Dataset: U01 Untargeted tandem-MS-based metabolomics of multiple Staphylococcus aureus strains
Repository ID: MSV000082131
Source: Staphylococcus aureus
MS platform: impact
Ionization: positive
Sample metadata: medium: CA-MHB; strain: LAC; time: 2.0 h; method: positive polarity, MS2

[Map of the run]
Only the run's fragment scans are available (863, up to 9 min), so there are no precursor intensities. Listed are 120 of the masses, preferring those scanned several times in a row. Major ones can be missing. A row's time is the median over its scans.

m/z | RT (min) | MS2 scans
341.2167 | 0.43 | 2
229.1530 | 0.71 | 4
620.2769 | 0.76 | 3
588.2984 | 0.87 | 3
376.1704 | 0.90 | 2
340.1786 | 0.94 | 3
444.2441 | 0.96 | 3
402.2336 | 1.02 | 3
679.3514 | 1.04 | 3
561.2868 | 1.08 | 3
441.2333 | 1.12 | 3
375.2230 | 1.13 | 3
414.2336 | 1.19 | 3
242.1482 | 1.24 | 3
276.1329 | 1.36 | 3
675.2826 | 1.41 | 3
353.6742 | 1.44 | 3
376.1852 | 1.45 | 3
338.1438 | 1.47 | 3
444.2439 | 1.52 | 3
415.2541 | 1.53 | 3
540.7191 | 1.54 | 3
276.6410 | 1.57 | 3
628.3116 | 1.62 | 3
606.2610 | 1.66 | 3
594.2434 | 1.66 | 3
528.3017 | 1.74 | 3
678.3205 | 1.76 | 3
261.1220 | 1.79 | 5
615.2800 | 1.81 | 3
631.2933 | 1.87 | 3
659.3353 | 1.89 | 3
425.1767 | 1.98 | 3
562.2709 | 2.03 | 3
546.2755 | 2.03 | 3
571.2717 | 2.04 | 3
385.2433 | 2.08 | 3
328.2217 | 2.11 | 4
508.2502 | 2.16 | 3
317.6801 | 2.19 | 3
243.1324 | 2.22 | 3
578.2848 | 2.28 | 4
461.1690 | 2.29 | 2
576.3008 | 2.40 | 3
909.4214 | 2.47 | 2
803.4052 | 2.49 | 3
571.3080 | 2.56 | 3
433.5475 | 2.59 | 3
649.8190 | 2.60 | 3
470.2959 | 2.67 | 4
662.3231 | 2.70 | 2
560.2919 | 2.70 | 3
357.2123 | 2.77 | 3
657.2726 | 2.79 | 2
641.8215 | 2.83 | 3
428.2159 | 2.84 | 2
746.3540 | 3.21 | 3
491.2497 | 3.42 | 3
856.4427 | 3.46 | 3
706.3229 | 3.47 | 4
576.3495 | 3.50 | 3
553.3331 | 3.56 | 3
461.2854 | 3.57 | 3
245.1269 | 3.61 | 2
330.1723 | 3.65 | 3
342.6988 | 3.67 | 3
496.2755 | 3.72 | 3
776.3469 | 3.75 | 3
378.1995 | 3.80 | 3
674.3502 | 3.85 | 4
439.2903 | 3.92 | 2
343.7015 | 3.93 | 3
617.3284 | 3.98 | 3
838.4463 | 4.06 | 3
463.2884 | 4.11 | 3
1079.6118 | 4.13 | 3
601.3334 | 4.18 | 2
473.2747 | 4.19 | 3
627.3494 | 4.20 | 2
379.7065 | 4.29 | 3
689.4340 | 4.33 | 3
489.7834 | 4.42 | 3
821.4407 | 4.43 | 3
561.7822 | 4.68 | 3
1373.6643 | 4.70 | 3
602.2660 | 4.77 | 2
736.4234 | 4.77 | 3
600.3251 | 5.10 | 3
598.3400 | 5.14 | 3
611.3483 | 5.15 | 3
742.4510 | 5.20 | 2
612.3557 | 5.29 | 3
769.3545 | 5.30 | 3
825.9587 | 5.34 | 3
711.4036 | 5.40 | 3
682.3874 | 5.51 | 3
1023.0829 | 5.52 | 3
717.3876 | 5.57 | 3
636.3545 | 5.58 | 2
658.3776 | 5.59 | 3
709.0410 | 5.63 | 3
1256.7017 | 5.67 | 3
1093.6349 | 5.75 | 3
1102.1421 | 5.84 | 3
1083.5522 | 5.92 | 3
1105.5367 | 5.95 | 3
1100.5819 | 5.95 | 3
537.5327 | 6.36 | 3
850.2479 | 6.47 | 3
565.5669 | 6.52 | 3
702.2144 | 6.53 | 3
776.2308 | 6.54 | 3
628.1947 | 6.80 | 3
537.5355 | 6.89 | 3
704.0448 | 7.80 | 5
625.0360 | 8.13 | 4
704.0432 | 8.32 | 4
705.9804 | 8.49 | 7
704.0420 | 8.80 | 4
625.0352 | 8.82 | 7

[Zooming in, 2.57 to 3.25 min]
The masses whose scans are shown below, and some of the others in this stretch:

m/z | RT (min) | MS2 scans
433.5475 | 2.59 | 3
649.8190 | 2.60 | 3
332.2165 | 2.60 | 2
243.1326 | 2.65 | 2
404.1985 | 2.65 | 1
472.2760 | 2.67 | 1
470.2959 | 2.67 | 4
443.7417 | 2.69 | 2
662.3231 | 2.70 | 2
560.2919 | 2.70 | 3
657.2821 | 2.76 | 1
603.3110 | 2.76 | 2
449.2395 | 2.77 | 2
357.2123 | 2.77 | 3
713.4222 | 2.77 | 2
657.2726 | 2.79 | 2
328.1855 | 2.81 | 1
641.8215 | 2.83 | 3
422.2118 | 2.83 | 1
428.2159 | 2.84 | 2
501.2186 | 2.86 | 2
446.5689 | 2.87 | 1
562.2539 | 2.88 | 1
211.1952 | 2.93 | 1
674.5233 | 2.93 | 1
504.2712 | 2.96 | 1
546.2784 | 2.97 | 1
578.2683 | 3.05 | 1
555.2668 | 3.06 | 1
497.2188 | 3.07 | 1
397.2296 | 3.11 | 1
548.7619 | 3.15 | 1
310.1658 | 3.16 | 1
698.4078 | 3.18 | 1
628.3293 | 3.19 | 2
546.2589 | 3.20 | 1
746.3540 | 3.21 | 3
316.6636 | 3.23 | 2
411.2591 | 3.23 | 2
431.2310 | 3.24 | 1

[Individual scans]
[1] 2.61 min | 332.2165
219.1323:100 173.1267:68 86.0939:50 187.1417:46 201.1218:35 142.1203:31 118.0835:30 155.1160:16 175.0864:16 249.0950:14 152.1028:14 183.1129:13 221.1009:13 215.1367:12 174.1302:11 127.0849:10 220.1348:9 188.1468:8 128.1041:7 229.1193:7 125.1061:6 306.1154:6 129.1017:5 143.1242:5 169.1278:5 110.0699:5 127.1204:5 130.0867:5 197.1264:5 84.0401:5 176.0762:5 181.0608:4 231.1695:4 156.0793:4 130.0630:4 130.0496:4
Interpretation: Ion C15H30N3O5+, likely [M+H]+ of C15H29N3O5; structure open. Confidence 0.94. Likely class: Polypeptides.
Candidates for C15H29N3O5 [M+H]+, with the chance of each:
Ile-Thr-Val, CCC(C)C(N)C(=O)NC(C(=O)NC(C(=O)O)C(C)C)C(C)O: 27%
Leu-Thr-Val, CC(C)CC(N)C(=O)NC(C(=O)NC(C(=O)O)C(C)C)C(C)O: 18%
other: 55%
Annotated peaks:
231.1695 C11H23N2O3+ (loss of C4H7NO2)
219.1323 C9H19N2O4+ (loss of C6H11NO)
215.1367 C10H19N2O3+ (loss of C5H11NO2)
201.1218 C9H17N2O3+ (loss of C6H13NO2)
197.1264 C10H17N2O2+ (loss of C5H13NO3)
187.1417 C9H19N2O2+ (loss of C6H11NO3)
183.1129 C9H15N2O2+ (loss of C6H15NO3)
181.0608 C8H9N2O3+
175.0864 C10H11N2O+
173.1267 C8H17N2O2+ (loss of C7H13NO3)
156.0793 C11H10N+
155.1160 C8H15N2O+ (loss of C7H15NO4)
152.1028 C4H14N3O3+ (loss of C11H16O2)
130.0867 C6H12NO2+
130.0496 C5H8NO3+
129.1017 C6H13N2O+
127.0849 C6H11N2O+
125.1061 C7H13N2+
110.0699 C5H8N3+

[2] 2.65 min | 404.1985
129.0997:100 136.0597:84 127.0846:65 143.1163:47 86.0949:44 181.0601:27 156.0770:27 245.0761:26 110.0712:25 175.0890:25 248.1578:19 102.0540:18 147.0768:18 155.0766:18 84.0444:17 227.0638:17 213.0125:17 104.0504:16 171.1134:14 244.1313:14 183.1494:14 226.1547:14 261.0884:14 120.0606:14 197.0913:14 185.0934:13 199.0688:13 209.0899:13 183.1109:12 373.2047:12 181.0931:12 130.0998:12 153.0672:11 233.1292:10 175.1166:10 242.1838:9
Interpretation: By mass alone: 102.0540 C4H8NO2+, 86.0949 C5H12N+, 84.0444 C4H6NO+. Often a marker: 86.0949 (leucine or isoleucine immonium), 84.0444 (glutamate or glutamine fragment); isomers are possible.

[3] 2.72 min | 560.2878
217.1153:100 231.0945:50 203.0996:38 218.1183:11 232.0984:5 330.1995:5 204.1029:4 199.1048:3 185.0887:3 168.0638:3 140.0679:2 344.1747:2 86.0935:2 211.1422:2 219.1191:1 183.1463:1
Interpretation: Ion C24H42N5O10+, likely [M+H]+ of C24H41N5O10; structure open. Confidence 0.99. Likely class: Polypeptides.
Candidates for C24H41N5O10 [M+H]+, with the chance of each:
CCC(C)C(NC(=O)C(CCC(=O)O)NC(=O)C(N)C(C)O)C(=O)N1CCCC1C(=O)NC(C(=O)O)C(C)O (in silico): 12%
CC(C)CC(NC(=O)C(CCC(=O)O)NC(=O)C(N)C(C)O)C(=O)N1CCCC1C(=O)NC(C(=O)O)C(C)O (in silico): 7%
other: 81%

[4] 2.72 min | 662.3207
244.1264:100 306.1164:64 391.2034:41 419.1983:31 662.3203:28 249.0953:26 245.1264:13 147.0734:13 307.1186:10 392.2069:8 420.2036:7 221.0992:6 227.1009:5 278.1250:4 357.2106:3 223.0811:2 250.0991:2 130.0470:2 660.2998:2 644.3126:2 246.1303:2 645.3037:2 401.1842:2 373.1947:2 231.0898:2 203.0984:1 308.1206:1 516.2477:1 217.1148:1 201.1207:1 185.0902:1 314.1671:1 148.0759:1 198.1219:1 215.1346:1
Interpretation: Ion C29H44N9O9+, likely [M+H]+ of C29H43N9O9; structure open. Confidence 0.99.
Candidates for C29H43N9O9 [M+H]+, with the chance of each:
CC(C)CC(NC(=O)CNC(=O)C(Cc1cnc[nH]1)NC(=O)C1CCC(=O)N1)C(=O)N1CCCC1C(=O)NC(CCC(N)=O)C(=O)O (in silico): 12%
CCC(C)C(NC(=O)CNC(=O)C(Cc1cnc[nH]1)NC(=O)C1CCC(=O)N1)C(=O)N1CCCC1C(=O)NC(CCC(N)=O)C(=O)O (in silico): 9%
other: 79%

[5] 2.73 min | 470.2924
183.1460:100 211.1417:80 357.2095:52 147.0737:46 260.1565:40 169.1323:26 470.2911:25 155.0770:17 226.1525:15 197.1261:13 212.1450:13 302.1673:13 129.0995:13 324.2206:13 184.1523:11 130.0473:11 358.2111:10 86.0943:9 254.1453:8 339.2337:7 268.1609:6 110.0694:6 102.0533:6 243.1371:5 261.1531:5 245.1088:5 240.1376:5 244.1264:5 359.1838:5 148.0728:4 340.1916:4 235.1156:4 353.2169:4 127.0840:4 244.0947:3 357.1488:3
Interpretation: Ion C22H40N5O6+, likely [M+H]+ of C22H39N5O6; structure open. Confidence 0.96. Likely class: Polypeptides.
Annotated peaks:
470.2911 C22H40N5O6+ (precursor)
357.2095 C16H29N4O5+ (loss of C6H11NO)
324.2206 C12H30N5O5+ (loss of C10H10O)
302.1673 C13H24N3O5+ (loss of C9H16N2O)
268.1609 C8H22N5O5+
261.1531 C10H21N4O4+
254.1453 C7H20N5O5+
244.1264 C10H18N3O4+
243.1371 C16H19O2+
240.1376 C16H18NO+
235.1156 C10H19O6+
226.1525 C11H20N3O2+
169.1323 C9H17N2O+
110.0694 C5H8N3+

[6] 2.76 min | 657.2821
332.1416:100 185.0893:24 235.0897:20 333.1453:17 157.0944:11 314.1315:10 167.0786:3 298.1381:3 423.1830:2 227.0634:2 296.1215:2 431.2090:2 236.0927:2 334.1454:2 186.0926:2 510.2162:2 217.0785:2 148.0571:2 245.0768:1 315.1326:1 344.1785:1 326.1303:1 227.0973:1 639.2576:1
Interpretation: Ion C29H42N6NaO10+, likely [M+Na]+ of C29H42N6O10; structure open. This ion alone may not settle the call. Confidence 0.72.
Annotated peaks:
185.0893 C6H14N2NaO3+
157.0944 C5H14N2NaO2+

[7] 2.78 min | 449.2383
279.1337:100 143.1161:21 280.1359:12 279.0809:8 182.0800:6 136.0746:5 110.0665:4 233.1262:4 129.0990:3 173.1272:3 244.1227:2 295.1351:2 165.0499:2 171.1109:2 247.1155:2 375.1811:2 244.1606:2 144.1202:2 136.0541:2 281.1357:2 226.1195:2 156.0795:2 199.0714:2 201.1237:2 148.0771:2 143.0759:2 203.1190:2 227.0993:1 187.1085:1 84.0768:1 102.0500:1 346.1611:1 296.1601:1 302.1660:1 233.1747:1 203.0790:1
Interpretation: Ion C22H33N4O6+, likely [M+H]+ of C22H32N4O6; structure open. Confidence 0.96. Likely class: Polypeptides.
Candidates for C22H32N4O6 [M+H]+, with the chance of each:
CCC(C)C(NC(=O)CN)C(=O)N1CCCC1C(=O)NC(Cc1ccc(O)cc1)C(=O)O (in silico): 17%
CC(N)C(=O)NC(C(=O)N1CCCC1C(=O)NC(Cc1ccc(O)cc1)C(=O)O)C(C)C (in silico): 3%
CC(C)CC(NC(=O)CN)C(=O)N1CCCC1C(=O)NC(Cc1ccc(O)cc1)C(=O)O (in silico): 3%
other: 77%
Annotated peaks:
279.1337 C14H19N2O4+ (loss of C8H14N2O2)
233.1262 C13H17N2O2+
182.0800 C9H12NO3+
143.1161 C7H15N2O+
136.0746 C8H10NO+

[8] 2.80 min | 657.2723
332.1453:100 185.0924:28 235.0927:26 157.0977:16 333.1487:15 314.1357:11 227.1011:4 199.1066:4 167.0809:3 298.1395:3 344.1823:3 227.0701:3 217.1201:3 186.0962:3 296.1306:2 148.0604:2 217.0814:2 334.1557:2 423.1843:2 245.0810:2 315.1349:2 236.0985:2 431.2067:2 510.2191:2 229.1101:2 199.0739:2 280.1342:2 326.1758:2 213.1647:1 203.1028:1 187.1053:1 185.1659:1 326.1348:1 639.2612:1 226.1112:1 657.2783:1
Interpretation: The ion is C27H41N6O13+. Confidence 0.96.
Annotated peaks:
185.0924 C8H13N2O3+
157.0977 C7H13N2O2+

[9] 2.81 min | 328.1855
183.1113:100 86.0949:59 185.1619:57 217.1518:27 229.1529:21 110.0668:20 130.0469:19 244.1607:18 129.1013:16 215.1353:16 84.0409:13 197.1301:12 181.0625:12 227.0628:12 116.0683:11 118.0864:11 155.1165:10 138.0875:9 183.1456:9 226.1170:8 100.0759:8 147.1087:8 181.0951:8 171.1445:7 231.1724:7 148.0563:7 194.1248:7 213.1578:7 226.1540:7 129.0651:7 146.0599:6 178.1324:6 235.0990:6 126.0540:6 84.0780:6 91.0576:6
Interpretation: The ion is C15H26N3O5+. Confidence 0.97.
Annotated peaks:
229.1529 C11H21N2O3+ (loss of C4H5NO2)
226.1540 C11H20N3O2+ (loss of C4H6O3)
226.1170 C10H16N3O3+ (loss of C5H10O2)
217.1518 C10H21N2O3+ (loss of C5H5NO2)
213.1578 C11H21N2O2+ (loss of C4H5NO3)
183.1113 C9H15N2O2+ (loss of C6H11NO3)
181.0951 C9H13N2O2+ (loss of C6H13NO3)
181.0625 C13H9O+
178.1324 C10H16N3+ (loss of C5H10O5)
155.1165 C8H15N2O+ (loss of C7H11NO4)
146.0599 C9H8NO+
138.0875 C3H12N3O3+ (loss of C12H14O2)
129.1013 C6H13N2O+ (loss of C9H13NO4)
129.0651 C5H9N2O2+ (loss of C10H17NO3)
126.0540 C6H8NO2+
118.0864 C5H12NO2+
100.0759 C5H10NO+
86.0949 C5H12N+

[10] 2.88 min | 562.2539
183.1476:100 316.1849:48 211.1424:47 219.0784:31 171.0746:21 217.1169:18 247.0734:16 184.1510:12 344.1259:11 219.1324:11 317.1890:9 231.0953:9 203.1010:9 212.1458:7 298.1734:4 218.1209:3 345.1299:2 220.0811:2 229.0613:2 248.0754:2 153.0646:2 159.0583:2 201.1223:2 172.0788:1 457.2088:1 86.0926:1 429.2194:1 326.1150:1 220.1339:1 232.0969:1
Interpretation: Ion C23H40N5O9S+, likely [M+H]+ of C23H39N5O9S; structure open. Confidence 0.97. Likely class: Polypeptides.
Candidates for C23H39N5O9S [M+H]+, with the chance of each:
CCC(C)C(NC(=O)C1CCCN1C(=O)C(CCSC)NC(=O)C(N)CC(=O)O)C(=O)NC(CO)C(=O)O (in silico): 11%
CSCCC(NC(=O)C(N)CC(=O)O)C(=O)N1CCCC1C(=O)NC(CC(C)C)C(=O)NC(CO)C(=O)O (in silico): 6%
other: 83%
Annotated peaks:
344.1259 C14H22N3O5S+
219.1324 C9H19N2O4+
217.1169 C9H17N2O4+
211.1424 C11H19N2O2+
203.1010 C8H15N2O4+
183.1476 C10H19N2O+
171.0746 C7H11N2O3+

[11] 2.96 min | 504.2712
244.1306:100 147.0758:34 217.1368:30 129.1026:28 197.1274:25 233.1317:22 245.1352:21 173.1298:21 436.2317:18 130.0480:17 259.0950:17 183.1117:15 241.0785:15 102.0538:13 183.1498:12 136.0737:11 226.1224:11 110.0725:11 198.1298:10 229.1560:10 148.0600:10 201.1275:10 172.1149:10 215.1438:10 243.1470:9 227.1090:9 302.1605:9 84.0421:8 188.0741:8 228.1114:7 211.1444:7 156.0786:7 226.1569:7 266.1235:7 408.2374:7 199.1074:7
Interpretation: By mass alone: 129.1026 C6H13N2O+, 102.0538 C4H8NO2+.

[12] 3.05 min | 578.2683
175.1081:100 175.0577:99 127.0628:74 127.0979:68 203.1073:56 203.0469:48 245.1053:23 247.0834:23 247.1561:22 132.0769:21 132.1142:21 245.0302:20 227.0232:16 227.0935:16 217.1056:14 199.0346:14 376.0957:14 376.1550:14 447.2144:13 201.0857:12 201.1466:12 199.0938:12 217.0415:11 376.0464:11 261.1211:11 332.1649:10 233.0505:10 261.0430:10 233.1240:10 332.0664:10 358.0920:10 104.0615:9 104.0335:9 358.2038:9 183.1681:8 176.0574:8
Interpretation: Tentative composition C27H37N7NaO6+. This ion alone may not settle the call. Confidence 0.77.
Annotated peaks:
358.0920 C17H13N5NaO3+
203.1073 C13H15O2+
127.0979 C5H11N4+
104.0335 C3H6NO3+

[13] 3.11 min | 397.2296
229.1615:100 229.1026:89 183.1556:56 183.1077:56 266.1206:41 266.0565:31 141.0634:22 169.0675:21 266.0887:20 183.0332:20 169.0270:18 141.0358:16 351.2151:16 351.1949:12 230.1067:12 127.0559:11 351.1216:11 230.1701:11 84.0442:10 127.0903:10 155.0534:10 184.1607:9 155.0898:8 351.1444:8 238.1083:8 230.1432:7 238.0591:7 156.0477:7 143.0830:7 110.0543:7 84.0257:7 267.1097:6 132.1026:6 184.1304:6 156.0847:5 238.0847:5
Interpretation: By mass alone: 132.1026 C6H14NO2+, 84.0442 C4H6NO+.

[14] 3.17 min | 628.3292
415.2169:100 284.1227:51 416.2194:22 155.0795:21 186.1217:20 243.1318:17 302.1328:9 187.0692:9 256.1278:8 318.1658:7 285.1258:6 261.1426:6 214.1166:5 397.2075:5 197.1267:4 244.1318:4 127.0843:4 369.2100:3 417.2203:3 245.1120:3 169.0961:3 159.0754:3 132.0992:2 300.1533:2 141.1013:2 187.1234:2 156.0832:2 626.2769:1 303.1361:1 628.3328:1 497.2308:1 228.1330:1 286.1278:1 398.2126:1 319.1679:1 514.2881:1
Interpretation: Ion C27H46N7O10+, likely [M+H]+ of C27H45N7O10; structure open. Confidence 0.99.
Candidates for C27H45N7O10 [M+H]+, with the chance of each:
CCC(C)C(NC(=O)C(CCC(=O)O)NC(=O)CNC(=O)C1CCCN1C(=O)C(NC(=O)C(N)CC(N)=O)C(C)C)C(=O)O (in silico): 8%
CC(C)CC(NC(=O)C(CCC(=O)O)NC(=O)CNC(=O)C1CCCN1C(=O)C(NC(=O)C(N)CC(N)=O)C(C)C)C(=O)O (in silico): 3%
other: 89%
Annotated peaks:
628.3328 C27H46N7O10+ (precursor)
415.2169 C18H31N4O7+
244.1318 C15H18NO2+
243.1318 C11H19N2O4+
214.1166 C9H16N3O3+
197.1267 C10H17N2O2+

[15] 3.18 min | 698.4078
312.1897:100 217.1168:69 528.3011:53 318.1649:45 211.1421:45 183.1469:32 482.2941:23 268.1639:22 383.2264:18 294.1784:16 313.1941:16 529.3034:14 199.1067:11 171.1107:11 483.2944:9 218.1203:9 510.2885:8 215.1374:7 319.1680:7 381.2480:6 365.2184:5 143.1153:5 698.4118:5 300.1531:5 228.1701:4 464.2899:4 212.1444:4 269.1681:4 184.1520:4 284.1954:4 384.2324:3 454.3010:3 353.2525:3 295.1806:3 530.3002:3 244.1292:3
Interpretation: Ion C32H56N7O10+, likely [M+H]+ of C32H55N7O10; structure open. Confidence 0.99. Likely class: Polypeptides.
Annotated peaks:
698.4118 C32H56N7O10+ (precursor)
268.1639 C13H22N3O3+
228.1701 C11H22N3O2+
215.1374 C10H19N2O3+
211.1421 C11H19N2O2+
199.1067 C9H15N2O3+

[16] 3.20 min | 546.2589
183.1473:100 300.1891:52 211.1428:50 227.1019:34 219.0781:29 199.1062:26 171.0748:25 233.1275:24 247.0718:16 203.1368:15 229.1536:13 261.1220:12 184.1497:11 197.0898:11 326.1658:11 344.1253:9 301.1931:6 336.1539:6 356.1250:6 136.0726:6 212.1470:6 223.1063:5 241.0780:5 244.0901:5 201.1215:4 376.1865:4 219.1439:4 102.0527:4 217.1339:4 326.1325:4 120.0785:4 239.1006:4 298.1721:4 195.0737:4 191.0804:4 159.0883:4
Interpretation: Ion C23H40N5O8S+, likely [M+H]+ of C23H39N5O8S; structure open. Confidence 0.95. Likely class: Polypeptides.
Annotated peaks:
356.1250 C15H22N3O5S+ (loss of C8H18N2O3)
344.1253 C14H22N3O5S+
300.1891 C14H26N3O4+
261.1220 C14H17N2O3+
233.1275 C13H17N2O2+
229.1536 C11H21N2O3+
227.1019 C10H15N2O4+
223.1063 C11H15N2O3+
211.1428 C11H19N2O2+
201.1215 C9H17N2O3+
199.1062 C9H15N2O3+
183.1473 C10H19N2O+
171.0748 C7H11N2O3+

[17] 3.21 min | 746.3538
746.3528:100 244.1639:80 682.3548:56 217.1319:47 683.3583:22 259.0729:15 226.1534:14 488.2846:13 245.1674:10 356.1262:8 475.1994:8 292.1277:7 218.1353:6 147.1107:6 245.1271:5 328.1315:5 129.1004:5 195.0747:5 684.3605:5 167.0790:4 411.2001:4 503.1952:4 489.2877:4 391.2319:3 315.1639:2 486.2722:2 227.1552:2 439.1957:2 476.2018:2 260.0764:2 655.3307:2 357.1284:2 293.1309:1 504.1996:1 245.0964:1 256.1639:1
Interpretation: Ion C35H52N7O9S+, likely [M+H]+ of C35H51N7O9S; structure open. Confidence 0.96. Likely class: Polypeptides.
Candidates for C35H51N7O9S [M+H]+, with the chance of each:
CS(=O)CCC(NC(=O)C1CCC(=O)N1)C(=O)N1CCCC1C(=O)NC(Cc1ccccc1)C(=O)N1CCCC1C(=O)NC(CCCCN)C(=O)O (in silico): 20%
other: 80%
Annotated peaks:
746.3528 C35H52N7O9S+ (precursor)
503.1952 C24H31N4O6S+
245.1271 C14H17N2O2+
244.1639 C11H22N3O3+
226.1534 C11H20N3O2+
217.1319 C13H17N2O+
195.0747 C9H11N2O3+

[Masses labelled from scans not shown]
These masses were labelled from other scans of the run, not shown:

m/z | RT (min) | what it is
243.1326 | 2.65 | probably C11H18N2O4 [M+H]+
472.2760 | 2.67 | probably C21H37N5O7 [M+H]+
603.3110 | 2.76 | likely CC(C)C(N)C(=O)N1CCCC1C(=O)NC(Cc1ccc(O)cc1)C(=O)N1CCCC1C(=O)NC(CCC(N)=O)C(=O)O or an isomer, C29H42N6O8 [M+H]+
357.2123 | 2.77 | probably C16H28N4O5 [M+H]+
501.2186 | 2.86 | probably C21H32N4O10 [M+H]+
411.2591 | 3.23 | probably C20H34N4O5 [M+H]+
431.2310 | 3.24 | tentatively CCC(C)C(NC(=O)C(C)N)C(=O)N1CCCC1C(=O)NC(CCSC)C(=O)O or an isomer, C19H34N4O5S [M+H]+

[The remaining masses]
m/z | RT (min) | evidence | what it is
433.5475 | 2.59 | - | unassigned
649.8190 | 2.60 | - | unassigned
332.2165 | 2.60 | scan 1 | probably C15H29N3O5 [M+H]+
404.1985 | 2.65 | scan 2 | unassigned
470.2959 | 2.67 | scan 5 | probably C22H39N5O6 [M+H]+
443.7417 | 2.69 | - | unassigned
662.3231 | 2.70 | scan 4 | probably C29H43N9O9 [M+H]+
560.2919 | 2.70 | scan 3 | probably C24H41N5O10 [M+H]+
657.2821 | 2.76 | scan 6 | probably C29H42N6O10 [M+Na]+
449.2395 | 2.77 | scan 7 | probably C22H32N4O6 [M+H]+
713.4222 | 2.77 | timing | probably [2M+H]+ of the molecule that gives 357.2123 (C16H28N4O5)
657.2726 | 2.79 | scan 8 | C27H41N6O13+
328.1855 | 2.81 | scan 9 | C15H26N3O5+
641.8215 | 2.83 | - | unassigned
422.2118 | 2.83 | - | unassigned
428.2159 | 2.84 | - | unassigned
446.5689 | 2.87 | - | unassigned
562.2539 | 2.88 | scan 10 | probably C23H39N5O9S [M+H]+
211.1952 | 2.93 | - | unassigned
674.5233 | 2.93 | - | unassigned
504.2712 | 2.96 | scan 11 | unassigned
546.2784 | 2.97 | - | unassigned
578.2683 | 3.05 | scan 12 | tentatively C27H37N7NaO6+
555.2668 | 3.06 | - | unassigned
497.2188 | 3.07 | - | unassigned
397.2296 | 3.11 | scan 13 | unassigned
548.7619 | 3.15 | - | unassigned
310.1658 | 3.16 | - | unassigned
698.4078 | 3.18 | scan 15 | probably C32H55N7O10 [M+H]+
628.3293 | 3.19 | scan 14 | probably C27H45N7O10 [M+H]+
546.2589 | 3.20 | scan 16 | probably C23H39N5O8S [M+H]+
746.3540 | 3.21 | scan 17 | probably C35H51N7O9S [M+H]+
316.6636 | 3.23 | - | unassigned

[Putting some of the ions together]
- At 2.77 min, 2 masses probably come from one molecule, C16H28N4O5: 357.2123 [M+H]+ and 713.4222 [2M+H]+.